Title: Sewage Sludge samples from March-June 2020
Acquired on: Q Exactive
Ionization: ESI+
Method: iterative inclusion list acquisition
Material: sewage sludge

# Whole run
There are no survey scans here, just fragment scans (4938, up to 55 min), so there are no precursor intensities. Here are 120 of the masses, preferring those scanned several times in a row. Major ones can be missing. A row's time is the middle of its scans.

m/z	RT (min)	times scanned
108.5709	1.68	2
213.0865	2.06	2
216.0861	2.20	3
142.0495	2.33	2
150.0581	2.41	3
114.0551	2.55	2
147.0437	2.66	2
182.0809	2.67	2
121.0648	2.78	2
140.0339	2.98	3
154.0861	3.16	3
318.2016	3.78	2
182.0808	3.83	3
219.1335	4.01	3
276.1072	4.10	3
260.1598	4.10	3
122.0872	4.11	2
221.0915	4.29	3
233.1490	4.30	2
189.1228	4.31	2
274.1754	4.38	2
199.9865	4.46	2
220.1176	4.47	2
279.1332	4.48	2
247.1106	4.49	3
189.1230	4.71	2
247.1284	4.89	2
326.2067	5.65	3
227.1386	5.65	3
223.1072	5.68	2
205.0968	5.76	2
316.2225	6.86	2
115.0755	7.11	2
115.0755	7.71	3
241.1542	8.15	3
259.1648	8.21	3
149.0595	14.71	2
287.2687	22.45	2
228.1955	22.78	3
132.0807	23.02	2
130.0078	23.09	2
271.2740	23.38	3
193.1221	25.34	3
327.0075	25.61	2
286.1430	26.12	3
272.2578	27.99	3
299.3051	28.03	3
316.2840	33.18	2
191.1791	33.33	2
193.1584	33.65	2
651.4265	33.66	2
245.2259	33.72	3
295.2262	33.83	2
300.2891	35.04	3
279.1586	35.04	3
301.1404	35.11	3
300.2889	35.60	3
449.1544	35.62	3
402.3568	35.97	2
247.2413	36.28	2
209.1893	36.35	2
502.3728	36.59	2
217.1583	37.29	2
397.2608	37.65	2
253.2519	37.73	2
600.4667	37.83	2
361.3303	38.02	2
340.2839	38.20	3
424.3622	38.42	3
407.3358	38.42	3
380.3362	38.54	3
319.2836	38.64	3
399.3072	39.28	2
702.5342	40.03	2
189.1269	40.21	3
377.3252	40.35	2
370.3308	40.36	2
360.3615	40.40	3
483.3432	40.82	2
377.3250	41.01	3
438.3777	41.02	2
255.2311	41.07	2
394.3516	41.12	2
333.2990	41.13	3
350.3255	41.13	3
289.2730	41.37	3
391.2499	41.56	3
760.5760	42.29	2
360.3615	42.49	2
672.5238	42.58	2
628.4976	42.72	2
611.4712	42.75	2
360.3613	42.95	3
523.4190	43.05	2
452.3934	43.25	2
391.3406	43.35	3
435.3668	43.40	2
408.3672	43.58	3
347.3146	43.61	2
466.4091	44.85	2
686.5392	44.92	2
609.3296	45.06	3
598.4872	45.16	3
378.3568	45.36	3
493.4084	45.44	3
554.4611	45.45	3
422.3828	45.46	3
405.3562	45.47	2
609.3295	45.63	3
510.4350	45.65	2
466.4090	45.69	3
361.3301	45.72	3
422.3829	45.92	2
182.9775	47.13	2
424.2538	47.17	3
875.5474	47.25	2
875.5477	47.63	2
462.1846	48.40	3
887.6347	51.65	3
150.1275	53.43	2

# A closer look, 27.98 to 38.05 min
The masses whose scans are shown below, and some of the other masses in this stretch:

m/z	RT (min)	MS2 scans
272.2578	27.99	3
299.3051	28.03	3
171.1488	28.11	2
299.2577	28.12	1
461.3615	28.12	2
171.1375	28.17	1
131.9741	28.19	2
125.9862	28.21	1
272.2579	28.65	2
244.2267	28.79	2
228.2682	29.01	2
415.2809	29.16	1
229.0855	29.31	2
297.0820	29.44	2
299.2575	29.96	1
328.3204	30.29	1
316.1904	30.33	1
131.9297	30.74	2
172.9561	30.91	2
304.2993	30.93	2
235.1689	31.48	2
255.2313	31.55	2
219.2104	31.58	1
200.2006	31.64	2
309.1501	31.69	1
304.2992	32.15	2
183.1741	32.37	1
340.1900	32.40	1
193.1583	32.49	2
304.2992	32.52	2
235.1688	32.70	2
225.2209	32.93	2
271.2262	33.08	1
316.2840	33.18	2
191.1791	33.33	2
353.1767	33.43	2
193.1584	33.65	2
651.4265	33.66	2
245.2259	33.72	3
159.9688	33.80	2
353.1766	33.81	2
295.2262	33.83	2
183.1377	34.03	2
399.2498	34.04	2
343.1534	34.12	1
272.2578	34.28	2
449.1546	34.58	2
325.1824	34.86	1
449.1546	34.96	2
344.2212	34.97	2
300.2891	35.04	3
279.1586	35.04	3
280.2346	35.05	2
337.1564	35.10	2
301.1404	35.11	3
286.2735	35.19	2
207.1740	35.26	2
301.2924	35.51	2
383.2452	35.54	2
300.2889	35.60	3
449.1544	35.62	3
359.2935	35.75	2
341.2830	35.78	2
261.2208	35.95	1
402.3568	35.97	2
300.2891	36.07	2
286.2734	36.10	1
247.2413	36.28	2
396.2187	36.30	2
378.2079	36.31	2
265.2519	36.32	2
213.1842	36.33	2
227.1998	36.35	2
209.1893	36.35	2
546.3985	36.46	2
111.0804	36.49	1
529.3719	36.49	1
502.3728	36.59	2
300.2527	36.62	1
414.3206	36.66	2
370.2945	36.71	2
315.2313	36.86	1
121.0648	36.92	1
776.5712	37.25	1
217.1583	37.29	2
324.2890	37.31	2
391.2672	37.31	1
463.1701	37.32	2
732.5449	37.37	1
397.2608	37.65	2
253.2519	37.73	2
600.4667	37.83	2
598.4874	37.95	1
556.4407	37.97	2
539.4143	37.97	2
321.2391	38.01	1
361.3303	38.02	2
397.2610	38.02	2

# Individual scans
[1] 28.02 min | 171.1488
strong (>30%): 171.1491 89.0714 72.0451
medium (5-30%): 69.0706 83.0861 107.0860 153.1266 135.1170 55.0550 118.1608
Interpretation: [M+H]+ of C9H18N2O; best candidate, uncertain: 3-Cyclohexyl-1,1-dimethylurea, CN(C)C(=O)NC1CCCCC1. Confidence 0.60.
Assigned peaks: m/z 55.0550 C4H7+ | m/z 69.0706 C5H9+ | m/z 72.0451 C3H6NO+ | m/z 83.0861 C6H11+ | m/z 89.0714 C3H9N2O+ | m/z 107.0860 C8H11+ | m/z 171.1491 C9H19N2O+ precursor
Chance of each structure for C9H18N2O [M+H]+: 3-Cyclohexyl-1,1-dimethylurea, CN(C)C(=O)NC1CCCCC1: 0.60 | other: 0.40

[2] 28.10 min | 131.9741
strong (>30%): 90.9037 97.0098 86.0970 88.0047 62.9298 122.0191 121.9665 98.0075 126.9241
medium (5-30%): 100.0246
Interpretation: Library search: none. Formula: undetermined.

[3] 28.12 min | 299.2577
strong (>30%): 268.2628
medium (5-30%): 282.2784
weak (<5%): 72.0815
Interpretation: Tentative composition C18H35O3+. This spectrum alone may not be enough to confirm it. Some main peaks are unassigned, so the spectrum may be mixed.

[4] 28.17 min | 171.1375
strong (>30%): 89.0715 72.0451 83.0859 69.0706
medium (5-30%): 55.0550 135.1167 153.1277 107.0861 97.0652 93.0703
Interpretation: C10H19O2+; most likely C10H18O2 as [M+H]+. No structure assigned. Confidence 0.99.
Assigned peaks: m/z 55.0550 C4H7+ | m/z 69.0706 C5H9+ | m/z 83.0859 C6H11+ | m/z 93.0703 C7H9+ | m/z 97.0652 C6H9O+ | m/z 107.0861 C8H11+ | m/z 135.1167 C10H15+ | m/z 153.1277 C10H17O+
Chance of each structure for C10H18O2 [M+H]+: 3-hexenyl butyrate, CCC=CCCOC(=O)CCC: 0.24 | delta-Decalactone, CCCCCC1CCCC(=O)O1: 0.10 | Citronellic acid, CC(C)=CCCC(C)CC(=O)O: 0.06 | 3Z-Hexenyl isobutyrate, CCC=CCCOC(=O)C(C)C: 0.04 | other: 0.56

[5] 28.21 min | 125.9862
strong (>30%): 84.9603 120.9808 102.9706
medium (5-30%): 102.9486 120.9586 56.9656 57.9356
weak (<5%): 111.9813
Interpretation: Likely inorganic or metal-containing ion. Confidence 0.80.

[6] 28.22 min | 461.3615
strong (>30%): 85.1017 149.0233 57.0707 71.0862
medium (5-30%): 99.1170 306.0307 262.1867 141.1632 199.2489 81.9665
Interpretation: [M+H]+ of C29H48O4; a weak lead is CC(C)CCCCCCCCOC(=O)c1ccccc1C(=O)OCCCCCCCC(C)C or something close to it. Confidence 0.51. Class: Benzene and substituted derivatives.
Assigned peaks: m/z 57.0707 C4H9+ | m/z 71.0862 C5H11+ | m/z 85.1017 C6H13+ | m/z 99.1170 C7H15+ | m/z 141.1632 C10H21+ | m/z 149.0233 C8H5O3+
Chance of each structure for C29H48O4 [M+H]+: CC(C)CCCCCCCCOC(=O)c1ccccc1C(=O)OCCCCCCCC(C)C: 0.16 | 1-O-decyl 2-O-undecyl benzene-1,2-dicarboxylate, CCCCCCCCCCCOC(=O)c1ccccc1C(=O)OCCCCCCCCCC: 0.08 | CC(C)CCCCCCCCCCOC(=O)c1ccccc1C(=O)OCCCCCC(C)C: 0.05 | 1-O-decyl 2-O-(9-methyldecyl) benzene-1,2-dicarboxylate, CCCCCCCCCCOC(=O)c1ccccc1C(=O)OCCCCCCCCC(C)C: 0.04 | 2-O-(8-methylnonyl) 1-O-undecyl benzene-1,2-dicarboxylate, CCCCCCCCCCCOC(=O)c1ccccc1C(=O)OCCCCCCCC(C)C: 0.03 | other: 0.64

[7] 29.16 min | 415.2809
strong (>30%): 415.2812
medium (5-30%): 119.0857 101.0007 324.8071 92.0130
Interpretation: Composition C24H40NaO4+; not identified further. Confidence 0.95.
Assigned peaks: m/z 119.0857 C9H11+ | m/z 415.2812 C24H40NaO4+ precursor

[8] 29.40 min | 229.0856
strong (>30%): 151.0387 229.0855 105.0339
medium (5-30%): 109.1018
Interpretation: C14H13O3+; most likely C14H12O3 as [M+H]+. No structure assigned. Confidence 0.91. Class: Benzene and substituted derivatives.
Assigned peaks: m/z 105.0339 C7H5O+ | m/z 151.0387 C8H7O3+ | m/z 229.0855 C14H13O3+ precursor
Chance of each structure for C14H12O3 [M+H]+: oxybenzone, COc1ccc(C(=O)c2ccccc2)c(O)c1: 0.44 | (4-hydroxy-3-methoxyphenyl)-phenylmethanone, COc1cc(C(=O)c2ccccc2)ccc1O: 0.04 | (2-hydroxy-5-methoxyphenyl)-phenylmethanone, COc1ccc(O)c(C(=O)c2ccccc2)c1: 0.04 | other: 0.48

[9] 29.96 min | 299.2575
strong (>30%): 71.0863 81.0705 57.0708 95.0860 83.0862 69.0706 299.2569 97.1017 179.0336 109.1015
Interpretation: Putatively 9,10-Dihydroxystearic acid (C18H36O4, [M+H-H2O]+): C(O)(CCCCCCCC)C(O)CCCCCCCC(=O)O Chain, branch and double-bond positions are not determined. Compound class: Fatty Acyls.
Assigned peaks: m/z 57.0708 C4H9+ | m/z 69.0706 C5H9+ | m/z 71.0863 C5H11+ | m/z 81.0705 C6H9+ | m/z 83.0862 C6H11+ | m/z 95.0860 C7H11+ | m/z 97.1017 C7H13+ | m/z 109.1015 C8H13+ | m/z 299.2569 C18H35O3+ precursor

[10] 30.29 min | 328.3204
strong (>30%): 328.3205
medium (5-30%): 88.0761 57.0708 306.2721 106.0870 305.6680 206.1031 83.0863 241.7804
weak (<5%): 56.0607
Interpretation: Composition C20H42NO2+; not identified further. Confidence 0.99.
Assigned peaks: m/z 57.0708 C4H9+ | m/z 83.0863 C6H11+ | m/z 88.0761 C4H10NO+ | m/z 106.0870 C4H12NO2+ | m/z 328.3205 C20H42NO2+ precursor

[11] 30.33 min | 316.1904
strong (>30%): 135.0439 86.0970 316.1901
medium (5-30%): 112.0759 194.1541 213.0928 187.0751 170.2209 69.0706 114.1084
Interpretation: Tentative: piperettine (C19H25NO3, [M+H]+), c12cc(C=CCCCCC(=O)N3CCCCC3)ccc1OCO2, or a close isomer. Belongs to Benzodioxoles.
Assigned peaks: m/z 86.0970 C5H12N+ | m/z 112.0759 C6H10NO+ | m/z 135.0439 C8H7O2+ | m/z 187.0751 C12H11O2+ | m/z 194.1541 C12H20NO+ | m/z 316.1901 C19H26NO3+ precursor

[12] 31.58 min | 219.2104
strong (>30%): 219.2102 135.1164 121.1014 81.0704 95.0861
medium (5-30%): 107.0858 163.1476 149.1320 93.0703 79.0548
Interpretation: Composition C16H27+; not identified further. Confidence 1.00.
Assigned peaks: m/z 79.0548 C6H7+ | m/z 81.0704 C6H9+ | m/z 93.0703 C7H9+ | m/z 95.0861 C7H11+ | m/z 107.0858 C8H11+ | m/z 121.1014 C9H13+ | m/z 135.1164 C10H15+ | m/z 149.1320 C11H17+ | m/z 163.1476 C12H19+ | m/z 219.2102 C16H27+ precursor

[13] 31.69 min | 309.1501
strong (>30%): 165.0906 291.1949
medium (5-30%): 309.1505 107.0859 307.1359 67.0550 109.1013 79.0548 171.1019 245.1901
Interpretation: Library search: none. Formula: undetermined. Fragments with one fitting formula: 171.1019 C9H15O3+, 109.1013 C8H13+, 107.0859 C8H11+, 79.0548 C6H7+.

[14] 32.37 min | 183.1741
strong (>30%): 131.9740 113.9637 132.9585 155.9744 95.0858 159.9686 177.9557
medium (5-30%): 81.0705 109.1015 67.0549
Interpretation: Composition C12H23O+; not identified further. Some main peaks are unassigned, so the spectrum may be mixed.

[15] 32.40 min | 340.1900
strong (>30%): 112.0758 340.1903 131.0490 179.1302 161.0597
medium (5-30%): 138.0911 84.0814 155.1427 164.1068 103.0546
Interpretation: Composition C21H26NO3+; not identified further. Confidence 0.99. Class: Benzodioxoles.
Assigned peaks: m/z 84.0814 C5H10N+ | m/z 103.0546 C8H7+ | m/z 112.0758 C6H10NO+ | m/z 131.0490 C9H7O+ | m/z 138.0911 C8H12NO+ | m/z 155.1427 C10H19O+ | m/z 161.0597 C10H9O2+ | m/z 164.1068 C10H14NO+ | m/z 179.1302 C11H17NO+• | m/z 340.1903 C21H26NO3+ precursor

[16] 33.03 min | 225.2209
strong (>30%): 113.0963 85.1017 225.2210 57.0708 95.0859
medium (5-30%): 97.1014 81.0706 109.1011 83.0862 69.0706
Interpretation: Composition C15H29O+; not identified further. Confidence 0.99.
Assigned peaks: m/z 57.0708 C4H9+ | m/z 69.0706 C5H9+ | m/z 81.0706 C6H9+ | m/z 83.0862 C6H11+ | m/z 85.1017 C6H13+ | m/z 95.0859 C7H11+ | m/z 97.1014 C7H13+ | m/z 109.1011 C8H13+ | m/z 113.0963 C7H13O+ | m/z 225.2210 C15H29O+ precursor

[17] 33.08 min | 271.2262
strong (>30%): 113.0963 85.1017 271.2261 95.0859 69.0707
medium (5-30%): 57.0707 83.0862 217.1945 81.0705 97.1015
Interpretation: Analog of FA 18:1;O2; mass difference -44.0262, -C2H4O. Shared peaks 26, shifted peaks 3. Formula C16H30O3, [M+H]+. Treat the relationship as a lead only.
Assigned peaks: m/z 57.0707 C4H9+ | m/z 69.0707 C5H9+ | m/z 81.0705 C6H9+ | m/z 83.0862 C6H11+ | m/z 85.1017 C6H13+ | m/z 95.0859 C7H11+ | m/z 97.1015 C7H13+ | m/z 113.0963 C7H13O+ | m/z 271.2261 C16H31O3+ precursor

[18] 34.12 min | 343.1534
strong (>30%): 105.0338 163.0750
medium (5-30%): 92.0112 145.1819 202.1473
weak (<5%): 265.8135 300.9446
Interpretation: Likely Di(propylene glycol) dibenzoate, CC(COCC(C)OC(=O)c1ccccc1)OC(=O)c1ccccc1 or a close isomer (C20H22O5, [M+H]+). Confidence 0.79.
Assigned peaks: m/z 105.0338 C7H5O+ | m/z 163.0750 C10H11O2+
Chance of each structure for C20H22O5 [M+H]+: Di(propylene glycol) dibenzoate, CC(COCC(C)OC(=O)c1ccccc1)OC(=O)c1ccccc1: 0.50 | 3-(3-benzoyloxypropoxy)propyl benzoate, O=C(OCCCOCCCOC(=O)c1ccccc1)c1ccccc1: 0.13 | 2-(2-benzoyloxypropoxy)propyl benzoate, CC(COC(=O)c1ccccc1)OCC(C)OC(=O)c1ccccc1: 0.10 | 3-(2-benzoyloxypropoxy)propyl benzoate, CC(COCCCOC(=O)c1ccccc1)OC(=O)c1ccccc1: 0.08 | other: 0.19

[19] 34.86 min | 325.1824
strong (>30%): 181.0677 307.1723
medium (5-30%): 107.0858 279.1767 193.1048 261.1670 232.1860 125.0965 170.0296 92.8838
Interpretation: C18H29O3S+; most likely C18H28O3S as [M+H]+. No structure assigned. Confidence 0.93. Class: Organooxygen compounds.
Assigned peaks: m/z 107.0858 C8H11+ | m/z 125.0965 C8H13O+ | m/z 181.0677 C10H13OS+ | m/z 193.1048 C12H17S+ | m/z 261.1670 C17H25S+ | m/z 307.1723 C18H27O2S+
Chance of each structure for C18H28O3S [M+H]+: CCCCCc1ccc(C(=O)CCCCCCCC(=O)O)s1 (in silico): 0.17 | other: 0.83

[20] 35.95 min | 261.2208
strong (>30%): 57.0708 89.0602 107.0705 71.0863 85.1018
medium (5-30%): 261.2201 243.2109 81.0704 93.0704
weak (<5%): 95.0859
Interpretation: Composition C18H29O+; not identified further. Another ion of the same compound would help confirm this. Confidence 0.96.
Assigned peaks: m/z 57.0708 C4H9+ | m/z 71.0863 C5H11+ | m/z 81.0704 C6H9+ | m/z 85.1018 C6H13+ | m/z 93.0704 C7H9+ | m/z 95.0859 C7H11+ | m/z 243.2109 C18H27+ | m/z 261.2201 C18H29O+ precursor

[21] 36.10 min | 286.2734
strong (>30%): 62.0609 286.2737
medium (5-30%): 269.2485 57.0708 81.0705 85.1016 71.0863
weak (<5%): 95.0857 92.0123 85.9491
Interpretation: [M+H]+, C17H35NO2, N(CCO)C(=O)CCCCCCCCCCCCCC, Pentadecanoyl Ethanolamide [level 2] Chain isomers are possible. (Organic nitrogen compounds / Organonitrogen compounds).
Assigned peaks: m/z 57.0708 C4H9+ | m/z 62.0609 C2H8NO+ | m/z 71.0863 C5H11+ | m/z 81.0705 C6H9+ | m/z 85.1016 C6H13+ | m/z 95.0857 C7H11+ | m/z 269.2485 C17H33O2+ | m/z 286.2737 C17H36NO2+ precursor

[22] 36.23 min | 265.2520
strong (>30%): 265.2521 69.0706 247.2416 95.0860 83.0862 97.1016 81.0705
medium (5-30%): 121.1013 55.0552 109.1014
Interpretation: Composition C18H33O+; not identified further. Confidence 1.00. Class: Fatty Acyls.
Assigned peaks: m/z 55.0552 C4H7+ | m/z 69.0706 C5H9+ | m/z 81.0705 C6H9+ | m/z 83.0862 C6H11+ | m/z 95.0860 C7H11+ | m/z 97.1016 C7H13+ | m/z 109.1014 C8H13+ | m/z 121.1013 C9H13+ | m/z 265.2521 C18H33O+ precursor

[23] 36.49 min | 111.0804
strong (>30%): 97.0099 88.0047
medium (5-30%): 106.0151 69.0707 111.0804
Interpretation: Tentative composition C7H11O+. Another ion of the same compound would help confirm this. Some main peaks are unassigned, so the spectrum may be mixed.

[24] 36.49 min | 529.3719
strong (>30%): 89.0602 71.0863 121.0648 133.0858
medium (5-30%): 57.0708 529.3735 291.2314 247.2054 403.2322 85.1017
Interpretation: C29H53O8+; most likely C29H52O8 as [M+H]+. No structure assigned. Confidence 0.97. Class: Phenol ethers.
Assigned peaks: m/z 57.0708 C4H9+ | m/z 71.0863 C5H11+ | m/z 85.1017 C6H13+ | m/z 121.0648 C8H9O+ | m/z 247.2054 C17H27O+ | m/z 529.3735 C29H53O8+ precursor
Chance of each structure for C29H52O8 [M+H]+: CCCCCCCCCc1ccc(OCCOCCOCCOCCOCCOCCOCCO)cc1: 0.43 | CCCCCCC(C)(C)c1ccc(OCCOCCOCCOCCOCCOCCOCCO)cc1: 0.05 | CCCCCCCCCc1ccccc1OCCOCCOCCOCCOCCOCCOCCO: 0.03 | other: 0.49

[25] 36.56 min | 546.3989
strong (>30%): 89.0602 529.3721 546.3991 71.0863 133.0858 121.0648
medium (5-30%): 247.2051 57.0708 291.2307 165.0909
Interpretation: Elutes with scan 24, and together they fit one molecule, C29H52O8, as [M+H]+ there and [M+NH4]+ here. [M+NH4]+ of C29H52O8; best candidate, uncertain: CCCCCCCCCc1ccc(OCCOCCOCCOCCOCCOCCOCCO)cc1. Confidence 0.56.
Assigned peaks: m/z 57.0708 C4H9+ | m/z 71.0863 C5H11+ | m/z 121.0648 C8H9O+ | m/z 165.0909 C10H13O2+ | m/z 546.3991 C29H56NO8+ precursor
Chance of each structure for C29H52O8 [M+NH4]+: CCCCCCCCCc1ccc(OCCOCCOCCOCCOCCOCCOCCO)cc1: 0.56 | CCCCCCC(C)(C)c1ccc(OCCOCCOCCOCCOCCOCCOCCO)cc1: 0.09 | CCC(C)CCC(CC)c1ccc(OCCOCCOCCOCCOCCOCCOCCO)cc1: 0.04 | other: 0.31

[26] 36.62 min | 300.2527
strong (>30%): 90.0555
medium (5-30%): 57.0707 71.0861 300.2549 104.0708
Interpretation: C17H34NO3+; most likely C17H33NO3 as [M+H]+. No structure assigned. Confidence 0.99. Class: Carboxylic acids and derivatives.
Assigned peaks: m/z 57.0707 C4H9+ | m/z 71.0861 C5H11+ | m/z 90.0555 C3H8NO2+ | m/z 104.0708 C4H10NO2+ | m/z 300.2549 C17H34NO3+ precursor

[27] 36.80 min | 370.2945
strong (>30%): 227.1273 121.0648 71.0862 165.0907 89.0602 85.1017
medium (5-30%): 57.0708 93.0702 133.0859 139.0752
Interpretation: C21H40NO4+; most likely C21H36O4 as [M+NH4]+. No structure assigned. Confidence 0.96. Class: Phenol ethers.
Assigned peaks: m/z 57.0708 C4H9+ | m/z 71.0862 C5H11+ | m/z 85.1017 C6H13+ | m/z 93.0702 C7H9+ | m/z 121.0648 C8H9O+ | m/z 139.0752 C8H11O2+ | m/z 165.0907 C10H13O2+ | m/z 227.1273 C12H19O4+
Chance of each structure for C21H36O4 [M+NH4]+: CCCCCCC(C)(C)c1ccc(OCCOCCOCCO)cc1: 0.29 | other: 0.71

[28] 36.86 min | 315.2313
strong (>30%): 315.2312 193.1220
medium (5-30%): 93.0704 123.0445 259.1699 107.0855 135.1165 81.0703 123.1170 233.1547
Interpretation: C21H31O2+; most likely C21H30O2 as [M+H]+. No structure assigned. Confidence 0.90.
Assigned peaks: m/z 81.0703 C6H9+ | m/z 93.0704 C7H9+ | m/z 107.0855 C8H11+ | m/z 123.0445 C7H7O2+ | m/z 123.1170 C9H15+ | m/z 135.1165 C10H15+ | m/z 193.1220 C12H17O2+ | m/z 233.1547 C15H21O2+ | m/z 259.1699 C17H23O2+ | m/z 315.2312 C21H31O2+ precursor
Chance of each structure for C21H30O2 [M+H]+: delta9-Tetrahydrocannabinol, CCCCCc1cc(O)c2c(c1)OC(C)(C)C1CCC(C)=CC21: 0.10 | Cannabidiol, C=C(C)C1CCC(C)=CC1c1c(O)cc(CCCCC)cc1O: 0.10 | Isotetrahydrocannabinol, C=C(C)C1CCC2(C)CC1c1c(O)cc(CCCCC)cc1O2: 0.04 | C=C(C)C1CCC=C(C)C1c1c(O)cc(CCCCC)cc1O: 0.04 | CC=CC1CCC(C)=CC1c1c(O)cc(CCCCC)cc1O: 0.04 | other: 0.68

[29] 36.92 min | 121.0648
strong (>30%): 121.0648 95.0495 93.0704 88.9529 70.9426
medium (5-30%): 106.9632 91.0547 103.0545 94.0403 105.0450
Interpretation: Composition C8H9O+; not identified further.

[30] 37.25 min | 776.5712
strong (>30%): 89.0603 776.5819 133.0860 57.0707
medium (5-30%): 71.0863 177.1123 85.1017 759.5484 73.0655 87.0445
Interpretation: C38H82NO14+; most likely C38H78O14 as [M+NH4]+. No structure assigned. Confidence 0.90.
Assigned peaks: m/z 57.0707 C4H9+ | m/z 71.0863 C5H11+ | m/z 73.0655 C4H9O+ | m/z 85.1017 C6H13+ | m/z 87.0445 C4H7O2+ | m/z 89.0603 C4H9O2+ | m/z 133.0860 C6H13O3+ | m/z 177.1123 C8H17O4+ | m/z 759.5484 C38H79O14+ | m/z 776.5819 C38H82NO14+ precursor
Chance of each structure for C38H78O14 [M+NH4]+: CCCCCCCCCCCCOCCOCCOCCOCCOCCOCCOCCOCCOCCOCCOCCOCCOCCO: 0.47 | other: 0.53

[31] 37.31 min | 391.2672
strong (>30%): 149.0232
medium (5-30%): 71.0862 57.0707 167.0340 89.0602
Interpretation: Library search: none. Formula: undetermined. Fragments with one fitting formula: 149.0232 C8H5O3+, 89.0602 C4H9O2+. Often a marker: 149.0232 (phthalate); isomers are possible.

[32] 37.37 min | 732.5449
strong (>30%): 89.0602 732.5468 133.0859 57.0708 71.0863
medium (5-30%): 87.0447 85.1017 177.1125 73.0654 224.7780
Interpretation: [M+NH4]+ of C36H74O13; a weak lead is CCCCCCCCCCCCOCCOCCOCCOCCOCCOCCOCCOCCOCCOCCOCCOCCO or something close to it. Confidence 0.55. Class: Organooxygen compounds.
Assigned peaks: m/z 57.0708 C4H9+ | m/z 71.0863 C5H11+ | m/z 73.0654 C4H9O+ | m/z 85.1017 C6H13+ | m/z 87.0447 C4H7O2+ | m/z 89.0602 C4H9O2+ | m/z 133.0859 C6H13O3+ | m/z 177.1125 C8H17O4+ | m/z 732.5468 C36H78NO13+ precursor

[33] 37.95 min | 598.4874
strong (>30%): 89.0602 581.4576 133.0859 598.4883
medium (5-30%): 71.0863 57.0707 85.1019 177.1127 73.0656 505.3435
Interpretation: C31H68NO9+; most likely C31H64O9 as [M+NH4]+. No structure assigned. Confidence 0.96. Class: Organooxygen compounds.
Assigned peaks: m/z 57.0707 C4H9+ | m/z 71.0863 C5H11+ | m/z 73.0656 C4H9O+ | m/z 85.1019 C6H13+ | m/z 598.4883 C31H68NO9+ precursor

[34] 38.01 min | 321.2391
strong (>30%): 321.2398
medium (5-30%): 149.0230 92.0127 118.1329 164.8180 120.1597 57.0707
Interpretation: Composition C18H34NaO3+; not identified further. Another ion of the same compound would help confirm this.

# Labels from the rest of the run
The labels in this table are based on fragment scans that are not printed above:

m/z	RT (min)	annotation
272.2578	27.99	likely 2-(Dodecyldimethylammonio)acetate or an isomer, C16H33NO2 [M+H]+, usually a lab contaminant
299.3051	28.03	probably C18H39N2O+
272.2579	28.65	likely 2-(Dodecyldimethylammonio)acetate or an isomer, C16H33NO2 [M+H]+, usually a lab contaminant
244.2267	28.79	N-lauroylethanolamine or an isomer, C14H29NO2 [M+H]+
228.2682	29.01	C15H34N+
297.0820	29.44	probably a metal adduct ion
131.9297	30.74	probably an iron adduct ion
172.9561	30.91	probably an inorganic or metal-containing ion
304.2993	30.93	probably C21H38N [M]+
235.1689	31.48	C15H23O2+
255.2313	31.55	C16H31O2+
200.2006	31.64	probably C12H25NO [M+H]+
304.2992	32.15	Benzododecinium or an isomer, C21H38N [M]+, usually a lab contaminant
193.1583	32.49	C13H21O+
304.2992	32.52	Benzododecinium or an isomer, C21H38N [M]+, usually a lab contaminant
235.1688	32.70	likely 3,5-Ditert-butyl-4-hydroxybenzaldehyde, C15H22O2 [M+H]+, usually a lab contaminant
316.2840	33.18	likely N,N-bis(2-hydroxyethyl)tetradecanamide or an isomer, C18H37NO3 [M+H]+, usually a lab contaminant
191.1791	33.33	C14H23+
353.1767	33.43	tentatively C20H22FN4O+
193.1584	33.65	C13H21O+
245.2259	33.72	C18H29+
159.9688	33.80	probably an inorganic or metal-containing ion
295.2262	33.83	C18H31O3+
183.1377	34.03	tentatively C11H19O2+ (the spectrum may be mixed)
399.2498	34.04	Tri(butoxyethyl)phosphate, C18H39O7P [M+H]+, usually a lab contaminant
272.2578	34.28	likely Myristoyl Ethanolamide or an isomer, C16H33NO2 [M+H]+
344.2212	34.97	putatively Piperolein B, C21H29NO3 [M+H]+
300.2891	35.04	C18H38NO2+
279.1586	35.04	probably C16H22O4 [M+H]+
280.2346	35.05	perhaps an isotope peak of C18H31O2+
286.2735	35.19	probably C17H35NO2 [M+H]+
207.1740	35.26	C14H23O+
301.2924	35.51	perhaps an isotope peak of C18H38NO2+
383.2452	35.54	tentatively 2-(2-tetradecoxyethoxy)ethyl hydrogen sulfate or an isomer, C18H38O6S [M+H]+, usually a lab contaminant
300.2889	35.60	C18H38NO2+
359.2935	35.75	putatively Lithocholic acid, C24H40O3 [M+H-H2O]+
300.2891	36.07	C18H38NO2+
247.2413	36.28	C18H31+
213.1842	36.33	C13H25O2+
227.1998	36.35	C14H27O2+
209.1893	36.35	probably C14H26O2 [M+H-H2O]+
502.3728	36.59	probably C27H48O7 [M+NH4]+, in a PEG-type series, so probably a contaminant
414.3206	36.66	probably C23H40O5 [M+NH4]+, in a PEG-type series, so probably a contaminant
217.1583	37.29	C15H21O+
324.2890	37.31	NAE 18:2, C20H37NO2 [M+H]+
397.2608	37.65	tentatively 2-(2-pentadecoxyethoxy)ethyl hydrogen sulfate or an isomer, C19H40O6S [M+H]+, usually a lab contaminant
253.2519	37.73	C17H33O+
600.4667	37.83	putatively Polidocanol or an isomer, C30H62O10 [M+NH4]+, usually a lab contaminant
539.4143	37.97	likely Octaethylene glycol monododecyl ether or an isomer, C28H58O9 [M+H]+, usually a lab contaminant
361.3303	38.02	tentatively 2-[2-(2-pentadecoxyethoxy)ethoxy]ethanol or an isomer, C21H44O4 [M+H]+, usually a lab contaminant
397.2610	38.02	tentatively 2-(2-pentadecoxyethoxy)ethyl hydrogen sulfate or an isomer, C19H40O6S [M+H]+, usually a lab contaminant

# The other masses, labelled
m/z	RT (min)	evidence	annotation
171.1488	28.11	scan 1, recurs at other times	tentatively 3-Cyclohexyl-1,1-dimethylurea, C9H18N2O [M+H]+ (perhaps background, or a peak's tail)
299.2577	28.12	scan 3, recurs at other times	tentatively C18H35O3+ (the spectrum may be mixed) (perhaps background, or a peak's tail)
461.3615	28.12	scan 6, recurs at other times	tentatively CC(C)CCCCCCCCOC(=O)c1ccccc1C(=O)OCCCCCCCC(C)C or an isomer, C29H48O4 [M+H]+, usually a lab contaminant (perhaps background, or a peak's tail)
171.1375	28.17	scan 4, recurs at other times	probably C10H18O2 [M+H]+ (perhaps background, or a peak's tail)
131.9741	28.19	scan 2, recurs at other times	unknown (perhaps background, or a peak's tail)
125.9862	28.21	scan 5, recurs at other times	probably an inorganic or metal-containing ion (perhaps background, or a peak's tail)
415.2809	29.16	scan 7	C24H40NaO4+
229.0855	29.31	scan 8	probably C14H12O3 [M+H]+
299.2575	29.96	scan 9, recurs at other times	putatively 9,10-Dihydroxystearic acid or an isomer, C18H36O4 [M+H-H2O]+ (perhaps background, or a peak's tail)
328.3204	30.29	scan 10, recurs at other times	C20H42NO2+ (perhaps background, or a peak's tail)
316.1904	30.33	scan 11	tentatively piperettine or an isomer, C19H25NO3 [M+H]+
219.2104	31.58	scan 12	C16H27+
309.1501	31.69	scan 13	unknown
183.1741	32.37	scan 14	probably C12H23O+ (the spectrum may be mixed)
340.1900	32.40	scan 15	C21H26NO3+
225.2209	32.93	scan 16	C15H29O+
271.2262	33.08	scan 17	probably C16H30O3 [M+H]+
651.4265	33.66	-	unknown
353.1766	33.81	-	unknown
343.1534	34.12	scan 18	likely Di(propylene glycol) dibenzoate or an isomer, C20H22O5 [M+H]+, usually a lab contaminant
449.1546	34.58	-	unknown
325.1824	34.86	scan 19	probably C18H28O3S [M+H]+
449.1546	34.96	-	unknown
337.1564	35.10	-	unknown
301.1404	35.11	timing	probably [M+Na]+ of the molecule that gives 279.1586 (C16H22O4)
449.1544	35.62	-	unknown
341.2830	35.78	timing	probably [M+H-2H2O]+ of the molecule that gives 359.2935 (putatively Lithocholic acid)
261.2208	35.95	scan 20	probably C18H29O+
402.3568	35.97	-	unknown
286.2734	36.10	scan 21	putatively Pentadecanoyl Ethanolamide or an isomer, C17H35NO2 [M+H]+
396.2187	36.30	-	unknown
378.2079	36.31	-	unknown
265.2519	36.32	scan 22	C18H33O+
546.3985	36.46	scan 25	tentatively CCCCCCCCCc1ccc(OCCOCCOCCOCCOCCOCCOCCO)cc1, C29H52O8 [M+NH4]+, usually a lab contaminant
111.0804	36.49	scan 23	tentatively C7H11O+ (the spectrum may be mixed)
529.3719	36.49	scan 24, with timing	probably [M+H]+ of the molecule that gives 546.3985 (tentatively CCCCCCCCCc1ccc(OCCOCCOCCOCCOCCOCCOCCO)cc1), usually a lab contaminant
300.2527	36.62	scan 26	probably C17H33NO3 [M+H]+
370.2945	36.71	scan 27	probably C21H36O4 [M+NH4]+, in a PEG-type series, so probably a contaminant
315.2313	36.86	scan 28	probably C21H30O2 [M+H]+
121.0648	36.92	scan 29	probably C8H9O+
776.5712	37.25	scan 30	probably C38H78O14 [M+NH4]+, in a PEG-type series, so probably a contaminant
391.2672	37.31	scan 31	unknown
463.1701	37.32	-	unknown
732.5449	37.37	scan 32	tentatively CCCCCCCCCCCCOCCOCCOCCOCCOCCOCCOCCOCCOCCOCCOCCOCCO or an isomer, C36H74O13 [M+NH4]+, usually a lab contaminant
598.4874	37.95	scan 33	probably C31H64O9 [M+NH4]+
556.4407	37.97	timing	probably [M+NH4]+ of the molecule that gives 539.4143 (likely Octaethylene glycol monododecyl ether or an isomer), usually a lab contaminant
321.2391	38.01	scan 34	probably C18H34NaO3+

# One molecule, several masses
- At 35.04 min, 2 masses probably come from one molecule, C16H22O4: 279.1586 [M+H]+ and 301.1404 [M+Na]+.
- At 35.75 min, 2 masses probably come from one molecule, putatively Lithocholic acid (C24H40O3): 359.2935 [M+H-H2O]+ and 341.2830 [M+H-2H2O]+.
- At 36.46 min, 2 masses probably come from one molecule, tentatively CCCCCCCCCc1ccc(OCCOCCOCCOCCOCCOCCOCCO)cc1 (C29H52O8), usually a lab contaminant: 546.3985 [M+NH4]+ and 529.3719 [M+H]+.
- At 37.97 min, 2 masses probably come from one molecule, likely Octaethylene glycol monododecyl ether or an isomer (C28H58O9), usually a lab contaminant: 539.4143 [M+H]+ and 556.4407 [M+NH4]+.